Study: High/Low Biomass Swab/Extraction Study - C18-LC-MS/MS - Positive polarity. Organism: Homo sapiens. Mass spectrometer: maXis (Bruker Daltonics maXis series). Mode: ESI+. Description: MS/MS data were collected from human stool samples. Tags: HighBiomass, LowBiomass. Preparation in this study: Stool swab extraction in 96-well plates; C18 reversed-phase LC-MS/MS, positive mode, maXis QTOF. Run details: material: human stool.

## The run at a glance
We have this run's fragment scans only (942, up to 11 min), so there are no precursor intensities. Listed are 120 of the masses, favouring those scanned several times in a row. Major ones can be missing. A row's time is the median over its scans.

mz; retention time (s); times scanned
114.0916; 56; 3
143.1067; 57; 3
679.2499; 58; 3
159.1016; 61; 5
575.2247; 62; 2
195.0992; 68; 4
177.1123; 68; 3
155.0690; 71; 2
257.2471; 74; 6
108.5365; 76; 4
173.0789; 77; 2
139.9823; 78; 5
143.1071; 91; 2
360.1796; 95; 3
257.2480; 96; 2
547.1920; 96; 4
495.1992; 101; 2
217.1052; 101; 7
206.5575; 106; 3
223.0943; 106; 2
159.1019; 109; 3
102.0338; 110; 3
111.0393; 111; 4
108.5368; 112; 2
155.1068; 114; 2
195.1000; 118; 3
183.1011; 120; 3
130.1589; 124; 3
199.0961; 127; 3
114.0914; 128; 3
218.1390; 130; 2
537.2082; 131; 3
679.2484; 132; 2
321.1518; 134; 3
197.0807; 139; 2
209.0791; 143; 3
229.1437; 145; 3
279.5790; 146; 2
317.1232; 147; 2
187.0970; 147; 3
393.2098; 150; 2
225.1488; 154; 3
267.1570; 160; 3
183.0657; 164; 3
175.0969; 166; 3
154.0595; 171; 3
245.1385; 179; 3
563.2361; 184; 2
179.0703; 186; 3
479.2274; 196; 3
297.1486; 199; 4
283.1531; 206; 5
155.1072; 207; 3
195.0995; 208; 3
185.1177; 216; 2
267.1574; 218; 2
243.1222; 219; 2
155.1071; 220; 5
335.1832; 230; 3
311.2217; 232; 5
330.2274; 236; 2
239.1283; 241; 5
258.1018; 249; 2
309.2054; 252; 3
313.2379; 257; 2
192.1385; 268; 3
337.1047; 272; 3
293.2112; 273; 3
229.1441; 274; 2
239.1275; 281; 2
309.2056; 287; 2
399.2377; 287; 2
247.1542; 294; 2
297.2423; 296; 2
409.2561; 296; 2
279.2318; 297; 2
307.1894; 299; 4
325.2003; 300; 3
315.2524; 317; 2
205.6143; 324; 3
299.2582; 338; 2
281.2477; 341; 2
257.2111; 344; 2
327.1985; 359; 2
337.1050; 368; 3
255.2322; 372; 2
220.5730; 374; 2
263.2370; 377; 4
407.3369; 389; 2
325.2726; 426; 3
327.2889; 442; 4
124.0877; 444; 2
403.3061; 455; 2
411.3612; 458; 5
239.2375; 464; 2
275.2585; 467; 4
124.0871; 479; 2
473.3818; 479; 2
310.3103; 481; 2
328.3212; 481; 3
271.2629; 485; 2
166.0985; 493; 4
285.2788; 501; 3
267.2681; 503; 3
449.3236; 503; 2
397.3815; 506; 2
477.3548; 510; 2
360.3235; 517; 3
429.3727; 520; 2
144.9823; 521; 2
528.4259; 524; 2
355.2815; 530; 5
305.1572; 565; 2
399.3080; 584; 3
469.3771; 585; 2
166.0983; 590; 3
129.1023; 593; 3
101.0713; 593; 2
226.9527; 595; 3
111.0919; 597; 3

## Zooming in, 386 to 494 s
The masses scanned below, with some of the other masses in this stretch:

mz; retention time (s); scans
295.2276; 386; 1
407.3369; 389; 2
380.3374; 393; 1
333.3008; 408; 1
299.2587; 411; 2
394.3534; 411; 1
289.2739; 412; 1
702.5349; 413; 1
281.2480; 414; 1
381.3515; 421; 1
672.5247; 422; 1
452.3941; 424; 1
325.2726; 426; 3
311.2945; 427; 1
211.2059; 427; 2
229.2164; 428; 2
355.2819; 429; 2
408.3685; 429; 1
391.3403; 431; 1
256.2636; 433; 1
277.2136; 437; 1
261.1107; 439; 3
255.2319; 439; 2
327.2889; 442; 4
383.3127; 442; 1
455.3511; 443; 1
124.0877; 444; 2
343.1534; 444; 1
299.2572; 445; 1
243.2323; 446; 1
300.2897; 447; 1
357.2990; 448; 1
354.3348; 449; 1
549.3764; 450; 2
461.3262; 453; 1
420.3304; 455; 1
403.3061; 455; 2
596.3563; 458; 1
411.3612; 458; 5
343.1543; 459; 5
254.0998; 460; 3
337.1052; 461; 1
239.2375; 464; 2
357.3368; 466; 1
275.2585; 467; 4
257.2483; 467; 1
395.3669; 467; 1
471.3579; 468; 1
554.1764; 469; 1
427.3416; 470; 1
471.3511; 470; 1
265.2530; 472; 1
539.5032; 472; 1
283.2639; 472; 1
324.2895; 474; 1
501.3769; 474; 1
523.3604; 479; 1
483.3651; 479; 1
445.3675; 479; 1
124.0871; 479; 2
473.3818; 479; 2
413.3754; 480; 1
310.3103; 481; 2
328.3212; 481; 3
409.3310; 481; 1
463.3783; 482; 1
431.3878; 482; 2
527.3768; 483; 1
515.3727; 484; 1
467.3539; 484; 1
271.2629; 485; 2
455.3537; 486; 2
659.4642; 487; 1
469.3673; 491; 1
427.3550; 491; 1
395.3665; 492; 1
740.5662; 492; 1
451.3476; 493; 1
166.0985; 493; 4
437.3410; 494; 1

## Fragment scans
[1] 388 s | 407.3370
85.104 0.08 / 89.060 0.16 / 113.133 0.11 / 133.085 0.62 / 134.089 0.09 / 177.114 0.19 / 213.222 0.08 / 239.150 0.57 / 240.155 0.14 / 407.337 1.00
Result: [M+H]+ of C22H46O6; a weak lead is Laureth-5, CCCCCCCCCCCCOCCOCCOCCOCCOCCO or something close to it. Likely class: Organooxygen compounds.
Fragment ions: m/z 113.133 C8H17+; m/z 213.222 C14H29O+; m/z 239.150 C10H23O6+; m/z 407.337 C22H47O6+ (precursor)

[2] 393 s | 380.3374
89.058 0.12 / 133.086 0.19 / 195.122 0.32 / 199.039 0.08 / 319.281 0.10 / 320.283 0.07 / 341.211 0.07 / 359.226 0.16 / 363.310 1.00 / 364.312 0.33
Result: Likely 3,6,9,12-Tetraoxatetracosan-1-ol, CCCCCCCCCCCCOCCOCCOCCOCCO or a close isomer (C20H42O5, [M+NH4]+). Likely class: Organooxygen compounds.
Fragment ions: m/z 195.122 C8H19O5+; m/z 320.283 C17H38NO4+; m/z 363.310 C20H43O5+

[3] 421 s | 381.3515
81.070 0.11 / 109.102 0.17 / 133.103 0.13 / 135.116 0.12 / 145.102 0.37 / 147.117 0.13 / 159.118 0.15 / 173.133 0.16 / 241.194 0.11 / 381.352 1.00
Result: Best ion formula, uncertain: C28H45+.
Structure candidates for C28H44 [M+H]+, most likely first: 0.19 C=C(CCC(C)C1CCC2C3CC=C4C=CCCC4(C)C3CCC12C)C(C)C; 0.08 CC(C)C(C)C=CC(C)C1CCC2C3=CCC4CC=CCC4(C)C3CCC21C; 0.07 CC(C)C(C)C=CC(C)C1CCC2C3CC=C4C=CCCC4(C)C3CCC12C; 0.66 none of these
Fragment ions: m/z 81.070 C6H9+; m/z 109.102 C8H13+; m/z 135.116 C10H15+; m/z 145.102 C11H13+; m/z 147.117 C11H15+; m/z 159.118 C12H15+; m/z 173.133 C13H17+; m/z 241.194 C18H25+; m/z 381.352 C28H45+ (precursor)

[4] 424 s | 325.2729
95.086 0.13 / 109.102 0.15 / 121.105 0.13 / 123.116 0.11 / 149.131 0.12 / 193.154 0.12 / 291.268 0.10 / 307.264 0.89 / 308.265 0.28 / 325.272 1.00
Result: Best ion formula, uncertain: C20H37O3+.
Fragment ions: m/z 95.086 C7H11+; m/z 109.102 C8H13+; m/z 123.116 C9H15+; m/z 149.131 C11H17+; m/z 307.264 C20H35O2+; m/z 325.272 C20H37O3+ (precursor)

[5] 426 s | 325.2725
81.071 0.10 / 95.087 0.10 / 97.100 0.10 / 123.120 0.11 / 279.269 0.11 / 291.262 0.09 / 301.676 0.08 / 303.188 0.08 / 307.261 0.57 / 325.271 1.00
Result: Best ion formula, uncertain: C20H37O3+.

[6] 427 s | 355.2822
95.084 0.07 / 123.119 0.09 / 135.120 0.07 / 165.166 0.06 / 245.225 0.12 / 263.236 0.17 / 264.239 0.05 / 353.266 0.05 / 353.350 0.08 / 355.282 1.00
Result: A weak lead: MG 18:2, C21H38O4, [M+H]+.

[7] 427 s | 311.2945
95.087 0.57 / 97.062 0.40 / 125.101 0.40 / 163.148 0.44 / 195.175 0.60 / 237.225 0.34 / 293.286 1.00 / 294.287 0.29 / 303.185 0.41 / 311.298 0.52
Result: Composition C20H39O2+; not identified further.

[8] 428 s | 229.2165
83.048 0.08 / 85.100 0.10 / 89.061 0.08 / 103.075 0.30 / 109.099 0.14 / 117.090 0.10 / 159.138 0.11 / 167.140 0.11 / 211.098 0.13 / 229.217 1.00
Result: Best ion formula, uncertain: C14H29O2+.

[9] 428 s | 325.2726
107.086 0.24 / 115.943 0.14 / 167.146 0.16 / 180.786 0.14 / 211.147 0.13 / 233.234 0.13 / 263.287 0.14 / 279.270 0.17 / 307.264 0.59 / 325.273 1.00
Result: Best ion formula, uncertain: C20H37O3+.

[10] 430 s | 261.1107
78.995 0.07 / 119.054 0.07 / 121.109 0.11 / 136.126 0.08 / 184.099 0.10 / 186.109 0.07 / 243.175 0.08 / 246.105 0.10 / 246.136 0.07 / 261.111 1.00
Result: Best ion formula, uncertain: C13H18NaO4+. This ion alone may not settle the call.

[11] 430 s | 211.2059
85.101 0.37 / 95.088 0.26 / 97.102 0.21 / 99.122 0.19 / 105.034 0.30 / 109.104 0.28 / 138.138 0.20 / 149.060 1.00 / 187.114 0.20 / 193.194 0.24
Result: Best ion formula, uncertain: C14H27O+. Much of the strong signal is not assigned to this ion.

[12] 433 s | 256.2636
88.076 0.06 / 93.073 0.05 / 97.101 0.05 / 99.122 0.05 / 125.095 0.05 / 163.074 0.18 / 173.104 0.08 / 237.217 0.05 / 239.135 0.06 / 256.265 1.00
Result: Best ion formula, uncertain: C16H34NO+.

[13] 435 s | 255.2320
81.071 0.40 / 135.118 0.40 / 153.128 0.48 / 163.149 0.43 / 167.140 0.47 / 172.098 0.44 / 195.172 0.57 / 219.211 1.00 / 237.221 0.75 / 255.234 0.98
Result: Likely the lipid FA 16:1 (C16H30O2, [M+H]+).
Fragment ions: m/z 81.071 C6H9+; m/z 135.118 C10H15+; m/z 153.128 C10H17O+; m/z 219.211 C16H27+; m/z 237.221 C16H29O+; m/z 255.234 C16H31O2+ (precursor)

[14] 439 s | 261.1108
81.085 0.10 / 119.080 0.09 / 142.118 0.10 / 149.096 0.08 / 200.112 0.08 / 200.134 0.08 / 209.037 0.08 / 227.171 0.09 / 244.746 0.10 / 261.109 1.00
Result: Best ion formula, uncertain: C13H18NaO4+. This ion alone may not settle the call.

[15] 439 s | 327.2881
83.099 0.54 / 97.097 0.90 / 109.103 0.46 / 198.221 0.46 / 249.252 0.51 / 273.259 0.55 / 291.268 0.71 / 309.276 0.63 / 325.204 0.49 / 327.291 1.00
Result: Best ion formula, uncertain: C20H39O3+. This scan alone may not settle the call. Much of the strong signal is not assigned to this ion.

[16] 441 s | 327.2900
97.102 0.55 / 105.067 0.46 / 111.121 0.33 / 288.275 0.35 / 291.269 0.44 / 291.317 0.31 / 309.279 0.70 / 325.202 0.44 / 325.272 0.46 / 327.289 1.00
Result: Best ion formula, uncertain: C20H39O3+. Much of the strong signal is not assigned to this ion.

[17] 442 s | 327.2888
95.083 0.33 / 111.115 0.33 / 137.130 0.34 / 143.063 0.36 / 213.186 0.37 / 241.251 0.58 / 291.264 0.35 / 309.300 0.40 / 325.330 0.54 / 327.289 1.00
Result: Best ion formula, uncertain: C20H39O3+. This scan alone may not settle the call. Much of the strong signal is not assigned to this ion.

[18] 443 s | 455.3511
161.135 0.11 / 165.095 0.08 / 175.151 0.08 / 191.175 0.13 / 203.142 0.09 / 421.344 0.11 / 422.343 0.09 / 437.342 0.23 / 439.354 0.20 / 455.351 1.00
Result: Best ion formula, uncertain: C30H47O3+.

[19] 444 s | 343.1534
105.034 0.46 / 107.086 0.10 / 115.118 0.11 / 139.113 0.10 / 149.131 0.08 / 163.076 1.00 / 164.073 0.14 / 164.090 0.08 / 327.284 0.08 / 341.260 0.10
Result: Likely Di(propylene glycol) dibenzoate, CC(COCC(C)OC(=O)c1ccccc1)OC(=O)c1ccccc1 or a close isomer (C20H22O5, [M+H]+). Likely class: Benzene and substituted derivatives.
Structure candidates for C20H22O5 [M+H]+, most likely first: 0.43 Di(propylene glycol) dibenzoate, CC(COCC(C)OC(=O)c1ccccc1)OC(=O)c1ccccc1; 0.09 3-(3-benzoyloxypropoxy)propyl benzoate, O=C(OCCCOCCCOC(=O)c1ccccc1)c1ccccc1; 0.07 2-(2-benzoyloxypropoxy)propyl benzoate, CC(COC(=O)c1ccccc1)OCC(C)OC(=O)c1ccccc1; 0.41 none of these
Fragment ions: m/z 105.034 C7H5O+; m/z 107.086 C8H11+; m/z 139.113 C9H15O+; m/z 149.131 C11H17+; m/z 163.076 C10H11O2+

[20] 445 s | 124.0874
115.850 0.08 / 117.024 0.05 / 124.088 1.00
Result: Best ion formula, uncertain: C6H10N3+. This scan alone may not settle the call.

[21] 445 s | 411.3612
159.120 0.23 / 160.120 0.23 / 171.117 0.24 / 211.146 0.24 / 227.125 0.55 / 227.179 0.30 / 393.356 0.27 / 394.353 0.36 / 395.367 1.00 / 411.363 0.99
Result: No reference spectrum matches. Formula: undetermined. Low-mass fragments fit 171.117 C13H15+.

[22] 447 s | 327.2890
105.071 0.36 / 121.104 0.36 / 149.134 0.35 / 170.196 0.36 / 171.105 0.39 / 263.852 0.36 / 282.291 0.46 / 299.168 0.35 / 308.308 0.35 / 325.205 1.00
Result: Best ion formula, uncertain: C20H39O3+. This scan alone may not settle the call. Much of the strong signal is not assigned to this ion.

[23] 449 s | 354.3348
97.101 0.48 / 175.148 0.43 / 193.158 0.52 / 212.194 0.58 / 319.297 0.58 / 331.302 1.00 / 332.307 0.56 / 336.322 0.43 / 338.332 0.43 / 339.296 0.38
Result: Best ion formula, uncertain: C22H44NO2+. This spectrum alone may not be enough to confirm it. Much of the strong signal is not assigned to this ion.

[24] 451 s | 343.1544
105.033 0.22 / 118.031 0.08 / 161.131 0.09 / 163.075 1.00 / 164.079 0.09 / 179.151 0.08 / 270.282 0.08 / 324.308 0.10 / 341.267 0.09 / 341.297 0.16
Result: Likely Di(propylene glycol) dibenzoate, CC(COCC(C)OC(=O)c1ccccc1)OC(=O)c1ccccc1 or a close isomer (C20H22O5, [M+H]+).
Structure candidates for C20H22O5 [M+H]+, most likely first: 0.43 Di(propylene glycol) dibenzoate, CC(COCC(C)OC(=O)c1ccccc1)OC(=O)c1ccccc1; 0.06 2-(2-benzoyloxypropoxy)propyl benzoate, CC(COC(=O)c1ccccc1)OCC(C)OC(=O)c1ccccc1; 0.05 3-(3-benzoyloxypropoxy)propyl benzoate, O=C(OCCCOCCCOC(=O)c1ccccc1)c1ccccc1; 0.46 none of these
Fragment ions: m/z 105.033 C7H5O+; m/z 163.075 C10H11O2+

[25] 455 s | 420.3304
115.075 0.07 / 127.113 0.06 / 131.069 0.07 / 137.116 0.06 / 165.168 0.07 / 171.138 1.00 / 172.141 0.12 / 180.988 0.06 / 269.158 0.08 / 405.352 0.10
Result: [M+NH4]+ of C22H42O6; a weak lead is Triethylene glycol bis(2-ethylhexanoate), CCCCC(CC)C(=O)OCCOCCOCCOC(=O)C(CC)CCCC or something close to it. This scan alone may not settle the call.
Structure candidates for C22H42O6 [M+NH4]+, most likely first: 0.27 Triethylene glycol bis(2-ethylhexanoate), CCCCC(CC)C(=O)OCCOCCOCCOC(=O)C(CC)CCCC; 0.73 none of these
Fragment ions: m/z 115.075 C6H11O2+; m/z 127.113 C8H15O+; m/z 171.138 C10H19O2+

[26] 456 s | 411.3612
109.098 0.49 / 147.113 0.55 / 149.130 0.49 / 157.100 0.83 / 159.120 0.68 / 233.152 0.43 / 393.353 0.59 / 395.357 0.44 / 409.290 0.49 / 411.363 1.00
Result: Best ion formula, uncertain: C29H47O+. Much of the strong signal is not assigned to this ion.

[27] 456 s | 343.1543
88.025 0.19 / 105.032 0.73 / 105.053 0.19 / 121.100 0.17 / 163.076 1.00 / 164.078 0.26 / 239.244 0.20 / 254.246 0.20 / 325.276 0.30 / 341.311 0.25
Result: Likely formula C20H22O5 ([M+H]+, ion C20H23O5+). Much of the strong signal is not assigned to this ion.

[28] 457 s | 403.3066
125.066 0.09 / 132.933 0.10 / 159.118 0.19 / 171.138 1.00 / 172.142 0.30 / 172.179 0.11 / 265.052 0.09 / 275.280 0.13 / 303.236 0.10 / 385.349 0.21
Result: Comes out with scan 25, and the two masses fit one molecule, C22H42O6, as [M+NH4]+ there and [M+H]+ here. The ion is then C22H43O6+.
Structure candidates for C22H42O6 [M+H]+, most likely first: 0.13 Triethylene glycol bis(2-ethylhexanoate), CCCCC(CC)C(=O)OCCOCCOCCOC(=O)C(CC)CCCC; 0.87 none of these
Fragment ions: m/z 159.118 C12H15+; m/z 171.138 C10H19O2+

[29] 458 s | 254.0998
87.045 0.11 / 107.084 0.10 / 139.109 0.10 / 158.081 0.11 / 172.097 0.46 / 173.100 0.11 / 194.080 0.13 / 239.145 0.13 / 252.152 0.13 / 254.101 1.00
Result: Likely formula C10H17NO5 ([M+Na]+, ion C10H17NNaO5+). Likely class: Carboxylic acids and derivatives. This scan alone may not settle the call.
Structure candidates for C10H17NO5 [M+Na]+, most likely first: 0.34 2-[acetyl(2-acetyloxyethyl)amino]ethyl acetate, CC(=O)OCCN(CCOC(C)=O)C(C)=O; 0.03 (2-acetamido-3-acetyloxybutyl) acetate, CC(=O)NC(COC(C)=O)C(C)OC(C)=O; 0.63 none of these
Fragment ions: m/z 87.045 C4H7O2+; m/z 139.109 C7H16NaO+; m/z 158.081 C7H12NO3+; m/z 172.097 C8H14NO3+; m/z 254.101 C10H17NNaO5+ (precursor)

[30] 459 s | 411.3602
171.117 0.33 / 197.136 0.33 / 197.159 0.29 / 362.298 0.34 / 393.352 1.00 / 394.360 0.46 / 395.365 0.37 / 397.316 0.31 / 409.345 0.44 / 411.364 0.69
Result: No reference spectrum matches. Ranked ion formulas (unconfirmed): C29H47O+, score 0.42.

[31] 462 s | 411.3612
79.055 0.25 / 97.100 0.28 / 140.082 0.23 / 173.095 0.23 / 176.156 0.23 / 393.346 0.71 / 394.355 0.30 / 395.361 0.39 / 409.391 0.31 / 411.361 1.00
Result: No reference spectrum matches. Formula: undetermined. Low-mass fragments fit 97.100 C7H13+, 79.055 C6H7+.

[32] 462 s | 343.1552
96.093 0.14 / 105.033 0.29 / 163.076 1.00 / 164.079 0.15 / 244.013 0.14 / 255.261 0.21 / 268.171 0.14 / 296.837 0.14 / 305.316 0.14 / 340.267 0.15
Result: Best ion formula, uncertain: C20H23O5+. Much of the strong signal is not assigned to this ion.

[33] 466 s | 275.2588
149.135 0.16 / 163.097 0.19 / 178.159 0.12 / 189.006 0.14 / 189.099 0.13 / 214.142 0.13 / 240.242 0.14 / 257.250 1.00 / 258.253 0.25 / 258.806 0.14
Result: Best ion formula, uncertain: C16H35O3+. Much of the strong signal is not assigned to this ion.

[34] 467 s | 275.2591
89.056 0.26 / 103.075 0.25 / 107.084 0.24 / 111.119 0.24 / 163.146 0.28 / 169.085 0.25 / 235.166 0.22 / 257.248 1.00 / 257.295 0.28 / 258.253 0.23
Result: Best ion formula, uncertain: C16H35O3+. This ion alone may not settle the call.

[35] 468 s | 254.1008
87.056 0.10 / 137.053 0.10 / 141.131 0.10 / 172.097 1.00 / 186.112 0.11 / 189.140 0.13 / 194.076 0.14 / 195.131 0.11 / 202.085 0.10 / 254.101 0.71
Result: Likely formula C10H17NO5 ([M+Na]+, ion C10H17NNaO5+). Likely class: Carboxylic acids and derivatives. This scan alone may not settle the call.
Structure candidates for C10H17NO5 [M+Na]+, most likely first: 0.34 2-[acetyl(2-acetyloxyethyl)amino]ethyl acetate, CC(=O)OCCN(CCOC(C)=O)C(C)=O; 0.03 (2-acetamido-3-acetyloxybutyl) acetate, CC(=O)NC(COC(C)=O)C(C)OC(C)=O; 0.63 none of these
Fragment ions: m/z 172.097 C8H14NO3+; m/z 186.112 C9H16NO3+; m/z 254.101 C10H17NNaO5+ (precursor)

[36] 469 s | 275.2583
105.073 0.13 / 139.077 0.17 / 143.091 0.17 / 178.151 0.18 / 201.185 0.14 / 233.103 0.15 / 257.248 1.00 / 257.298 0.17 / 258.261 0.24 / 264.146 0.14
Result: Best ion formula, uncertain: C16H35O3+.

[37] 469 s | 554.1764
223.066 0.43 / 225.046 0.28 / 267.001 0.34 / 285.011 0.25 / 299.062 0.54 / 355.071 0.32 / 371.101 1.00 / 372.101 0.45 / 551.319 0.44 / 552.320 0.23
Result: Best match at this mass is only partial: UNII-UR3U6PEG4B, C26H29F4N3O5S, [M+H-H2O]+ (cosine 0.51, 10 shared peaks). Formula: undetermined.

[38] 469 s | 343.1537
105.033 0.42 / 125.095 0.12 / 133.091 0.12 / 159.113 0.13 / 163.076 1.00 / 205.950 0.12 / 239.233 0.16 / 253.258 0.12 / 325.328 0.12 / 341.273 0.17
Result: Likely Di(propylene glycol) dibenzoate, CC(COCC(C)OC(=O)c1ccccc1)OC(=O)c1ccccc1 or a close isomer (C20H22O5, [M+H]+). Likely class: Benzene and substituted derivatives.
Structure candidates for C20H22O5 [M+H]+, most likely first: 0.43 Di(propylene glycol) dibenzoate, CC(COCC(C)OC(=O)c1ccccc1)OC(=O)c1ccccc1; 0.06 3-(3-benzoyloxypropoxy)propyl benzoate, O=C(OCCCOCCCOC(=O)c1ccccc1)c1ccccc1; 0.06 2-(2-benzoyloxypropoxy)propyl benzoate, CC(COC(=O)c1ccccc1)OCC(C)OC(=O)c1ccccc1; 0.45 none of these
Fragment ions: m/z 105.033 C7H5O+; m/z 125.095 C8H13O+; m/z 163.076 C10H11O2+

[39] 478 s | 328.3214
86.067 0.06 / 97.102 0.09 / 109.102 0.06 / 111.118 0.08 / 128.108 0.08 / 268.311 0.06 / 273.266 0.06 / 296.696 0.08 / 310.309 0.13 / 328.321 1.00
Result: Composition C20H42NO2+; not identified further.

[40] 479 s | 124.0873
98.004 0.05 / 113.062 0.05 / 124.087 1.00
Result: Composition C6H10N3+; not identified further. This scan alone may not settle the call.

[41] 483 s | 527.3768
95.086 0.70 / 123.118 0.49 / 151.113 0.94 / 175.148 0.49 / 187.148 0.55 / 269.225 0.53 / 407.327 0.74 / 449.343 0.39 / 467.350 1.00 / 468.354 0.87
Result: Composition C33H51O5+; not identified further. This scan alone may not settle the call.
Structure candidates for C33H50O5 [M+H]+, most likely first: 0.06 COC(=O)C12CCC3(C)C(=CCC4C5(C)CCC(=O)C(C)(C)C5CCC43C)C1CC(C)(C)C(OC(C)=O)C2; 0.04 COC(=O)C12CCC(C)=C(C=CC34OC3(C)CCC3C(C)(C)C(OC(C)=O)CCC34C)C1CC(C)(C)CC2; 0.90 none of these
Fragment ions: m/z 95.086 C7H11+; m/z 123.118 C9H15+; m/z 151.113 C10H15O+; m/z 175.148 C13H19+; m/z 187.148 C14H19+; m/z 269.225 C20H29+; m/z 449.343 C31H45O2+; m/z 467.350 C31H47O3+

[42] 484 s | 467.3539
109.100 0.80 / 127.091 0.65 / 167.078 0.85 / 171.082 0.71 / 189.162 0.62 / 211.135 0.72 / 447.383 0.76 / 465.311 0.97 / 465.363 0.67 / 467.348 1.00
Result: Best ion formula, uncertain: C31H47O3+. Possibly formed in the source. Much of the strong signal is not assigned to this ion.

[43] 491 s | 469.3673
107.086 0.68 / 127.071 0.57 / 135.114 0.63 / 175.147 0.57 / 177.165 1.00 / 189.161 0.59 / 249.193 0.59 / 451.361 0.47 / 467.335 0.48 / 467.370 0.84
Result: Best ion formula, uncertain: C31H49O3+. Much of the strong signal is not assigned to this ion.

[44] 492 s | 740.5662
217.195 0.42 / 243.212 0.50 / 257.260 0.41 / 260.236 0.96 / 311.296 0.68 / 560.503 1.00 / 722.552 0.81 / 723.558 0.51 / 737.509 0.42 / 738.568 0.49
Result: A weak lead: HexCer 36:3;O3, C42H77NO9, [M+H]+.
Fragment ions: m/z 217.195 C16H25+; m/z 243.212 C18H27+; m/z 260.236 C18H30N+; m/z 311.296 C20H39O2+; m/z 560.503 C36H66NO3+; m/z 722.552 C42H76NO8+

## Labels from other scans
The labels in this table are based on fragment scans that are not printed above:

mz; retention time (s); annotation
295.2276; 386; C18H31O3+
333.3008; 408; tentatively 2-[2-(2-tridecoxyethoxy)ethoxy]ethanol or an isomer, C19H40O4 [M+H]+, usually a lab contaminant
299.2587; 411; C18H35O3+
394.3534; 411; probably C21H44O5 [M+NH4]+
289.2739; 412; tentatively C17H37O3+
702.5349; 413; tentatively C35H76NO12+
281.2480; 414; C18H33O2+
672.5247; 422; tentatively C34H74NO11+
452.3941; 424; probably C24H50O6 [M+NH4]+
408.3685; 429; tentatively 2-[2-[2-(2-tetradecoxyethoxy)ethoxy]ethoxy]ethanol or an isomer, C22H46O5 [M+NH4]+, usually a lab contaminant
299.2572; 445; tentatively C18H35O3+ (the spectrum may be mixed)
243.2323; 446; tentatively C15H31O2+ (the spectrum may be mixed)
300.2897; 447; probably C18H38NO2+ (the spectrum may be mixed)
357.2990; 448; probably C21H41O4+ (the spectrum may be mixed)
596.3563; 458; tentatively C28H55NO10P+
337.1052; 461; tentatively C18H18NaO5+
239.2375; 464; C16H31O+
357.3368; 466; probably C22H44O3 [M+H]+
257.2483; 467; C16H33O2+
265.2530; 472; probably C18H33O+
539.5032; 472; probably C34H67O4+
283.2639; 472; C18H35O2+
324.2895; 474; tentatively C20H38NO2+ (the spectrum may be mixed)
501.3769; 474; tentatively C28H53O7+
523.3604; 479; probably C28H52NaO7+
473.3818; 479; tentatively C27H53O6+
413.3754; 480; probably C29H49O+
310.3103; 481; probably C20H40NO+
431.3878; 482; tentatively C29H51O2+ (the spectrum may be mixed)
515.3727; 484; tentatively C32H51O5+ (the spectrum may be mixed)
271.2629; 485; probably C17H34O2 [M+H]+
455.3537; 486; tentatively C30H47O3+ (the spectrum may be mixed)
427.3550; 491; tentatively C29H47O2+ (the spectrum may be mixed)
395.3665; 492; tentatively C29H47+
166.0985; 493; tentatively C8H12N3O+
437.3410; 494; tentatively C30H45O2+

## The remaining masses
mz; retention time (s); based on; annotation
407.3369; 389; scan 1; tentatively Laureth-5 or an isomer, C22H46O6 [M+H]+, usually a lab contaminant
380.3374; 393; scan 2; likely 3,6,9,12-Tetraoxatetracosan-1-ol or an isomer, C20H42O5 [M+NH4]+, usually a lab contaminant
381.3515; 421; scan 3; tentatively C28H45+
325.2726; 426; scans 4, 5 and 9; tentatively C20H37O3+
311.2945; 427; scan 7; probably C20H39O2+
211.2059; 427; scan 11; tentatively C14H27O+ (the spectrum may be mixed)
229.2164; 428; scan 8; tentatively C14H29O2+
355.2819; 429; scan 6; tentatively MG 18:2, C21H38O4 [M+H]+
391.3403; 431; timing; probably [M+H]+ of the molecule that gives 408.3685 (C22H46O5), usually a lab contaminant
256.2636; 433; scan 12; tentatively C16H34NO+
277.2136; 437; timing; probably [M+Na]+ of the molecule that gives 255.2319 (likely FA 16:1)
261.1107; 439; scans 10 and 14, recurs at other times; tentatively C13H18NaO4+ (perhaps background, or a peak's tail)
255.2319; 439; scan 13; likely FA 16:1, C16H30O2 [M+H]+
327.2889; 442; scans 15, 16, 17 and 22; tentatively C20H39O3+ (the spectrum may be mixed)
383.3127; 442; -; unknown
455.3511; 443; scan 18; tentatively C30H47O3+
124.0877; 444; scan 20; tentatively C6H10N3+
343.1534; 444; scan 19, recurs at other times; likely Di(propylene glycol) dibenzoate or an isomer, C20H22O5 [M+H]+, usually a lab contaminant (perhaps background, or a peak's tail)
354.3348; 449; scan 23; tentatively C22H44NO2+ (the spectrum may be mixed)
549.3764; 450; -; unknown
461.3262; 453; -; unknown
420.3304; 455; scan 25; tentatively Triethylene glycol bis(2-ethylhexanoate) or an isomer, C22H42O6 [M+NH4]+, usually a lab contaminant
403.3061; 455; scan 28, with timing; probably [M+H]+ of the molecule that gives 420.3304 (tentatively Triethylene glycol bis(2-ethylhexanoate) or an isomer), usually a lab contaminant
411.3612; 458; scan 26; tentatively C29H47O+ (the spectrum may be mixed)
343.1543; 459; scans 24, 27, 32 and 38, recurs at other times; likely Di(propylene glycol) dibenzoate or an isomer, C20H22O5 [M+H]+, usually a lab contaminant (perhaps background, or a peak's tail)
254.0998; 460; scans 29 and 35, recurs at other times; probably C10H17NO5 [M+Na]+ (perhaps background, or a peak's tail)
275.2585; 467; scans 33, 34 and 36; tentatively C16H35O3+ (the spectrum may be mixed)
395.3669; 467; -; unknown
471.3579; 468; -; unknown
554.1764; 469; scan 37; unknown
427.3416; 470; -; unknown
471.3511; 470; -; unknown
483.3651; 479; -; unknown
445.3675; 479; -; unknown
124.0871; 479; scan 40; probably C6H10N3+
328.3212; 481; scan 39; probably C20H42NO2+
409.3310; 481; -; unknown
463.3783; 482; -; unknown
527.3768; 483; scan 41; probably C33H51O5+
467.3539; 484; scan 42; tentatively C31H47O3+ (the spectrum may be mixed)
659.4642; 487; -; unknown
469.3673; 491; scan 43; tentatively C31H49O3+ (the spectrum may be mixed)
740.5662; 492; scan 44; tentatively HexCer 36:3;O3, C42H77NO9 [M+H]+
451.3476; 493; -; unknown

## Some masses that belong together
- At 429 s, 2 masses probably come from one molecule, tentatively 2-[2-[2-(2-tetradecoxyethoxy)ethoxy]ethoxy]ethanol or an isomer (C22H46O5), usually a lab contaminant: 408.3685 [M+NH4]+ and 391.3403 [M+H]+.
- At 439 s, 2 masses probably come from one molecule, likely FA 16:1 (C16H30O2): 255.2319 [M+H]+ and 277.2136 [M+Na]+.
- At 455 s, 2 masses probably come from one molecule, tentatively Triethylene glycol bis(2-ethylhexanoate) or an isomer (C22H42O6), usually a lab contaminant: 420.3304 [M+NH4]+ and 403.3061 [M+H]+.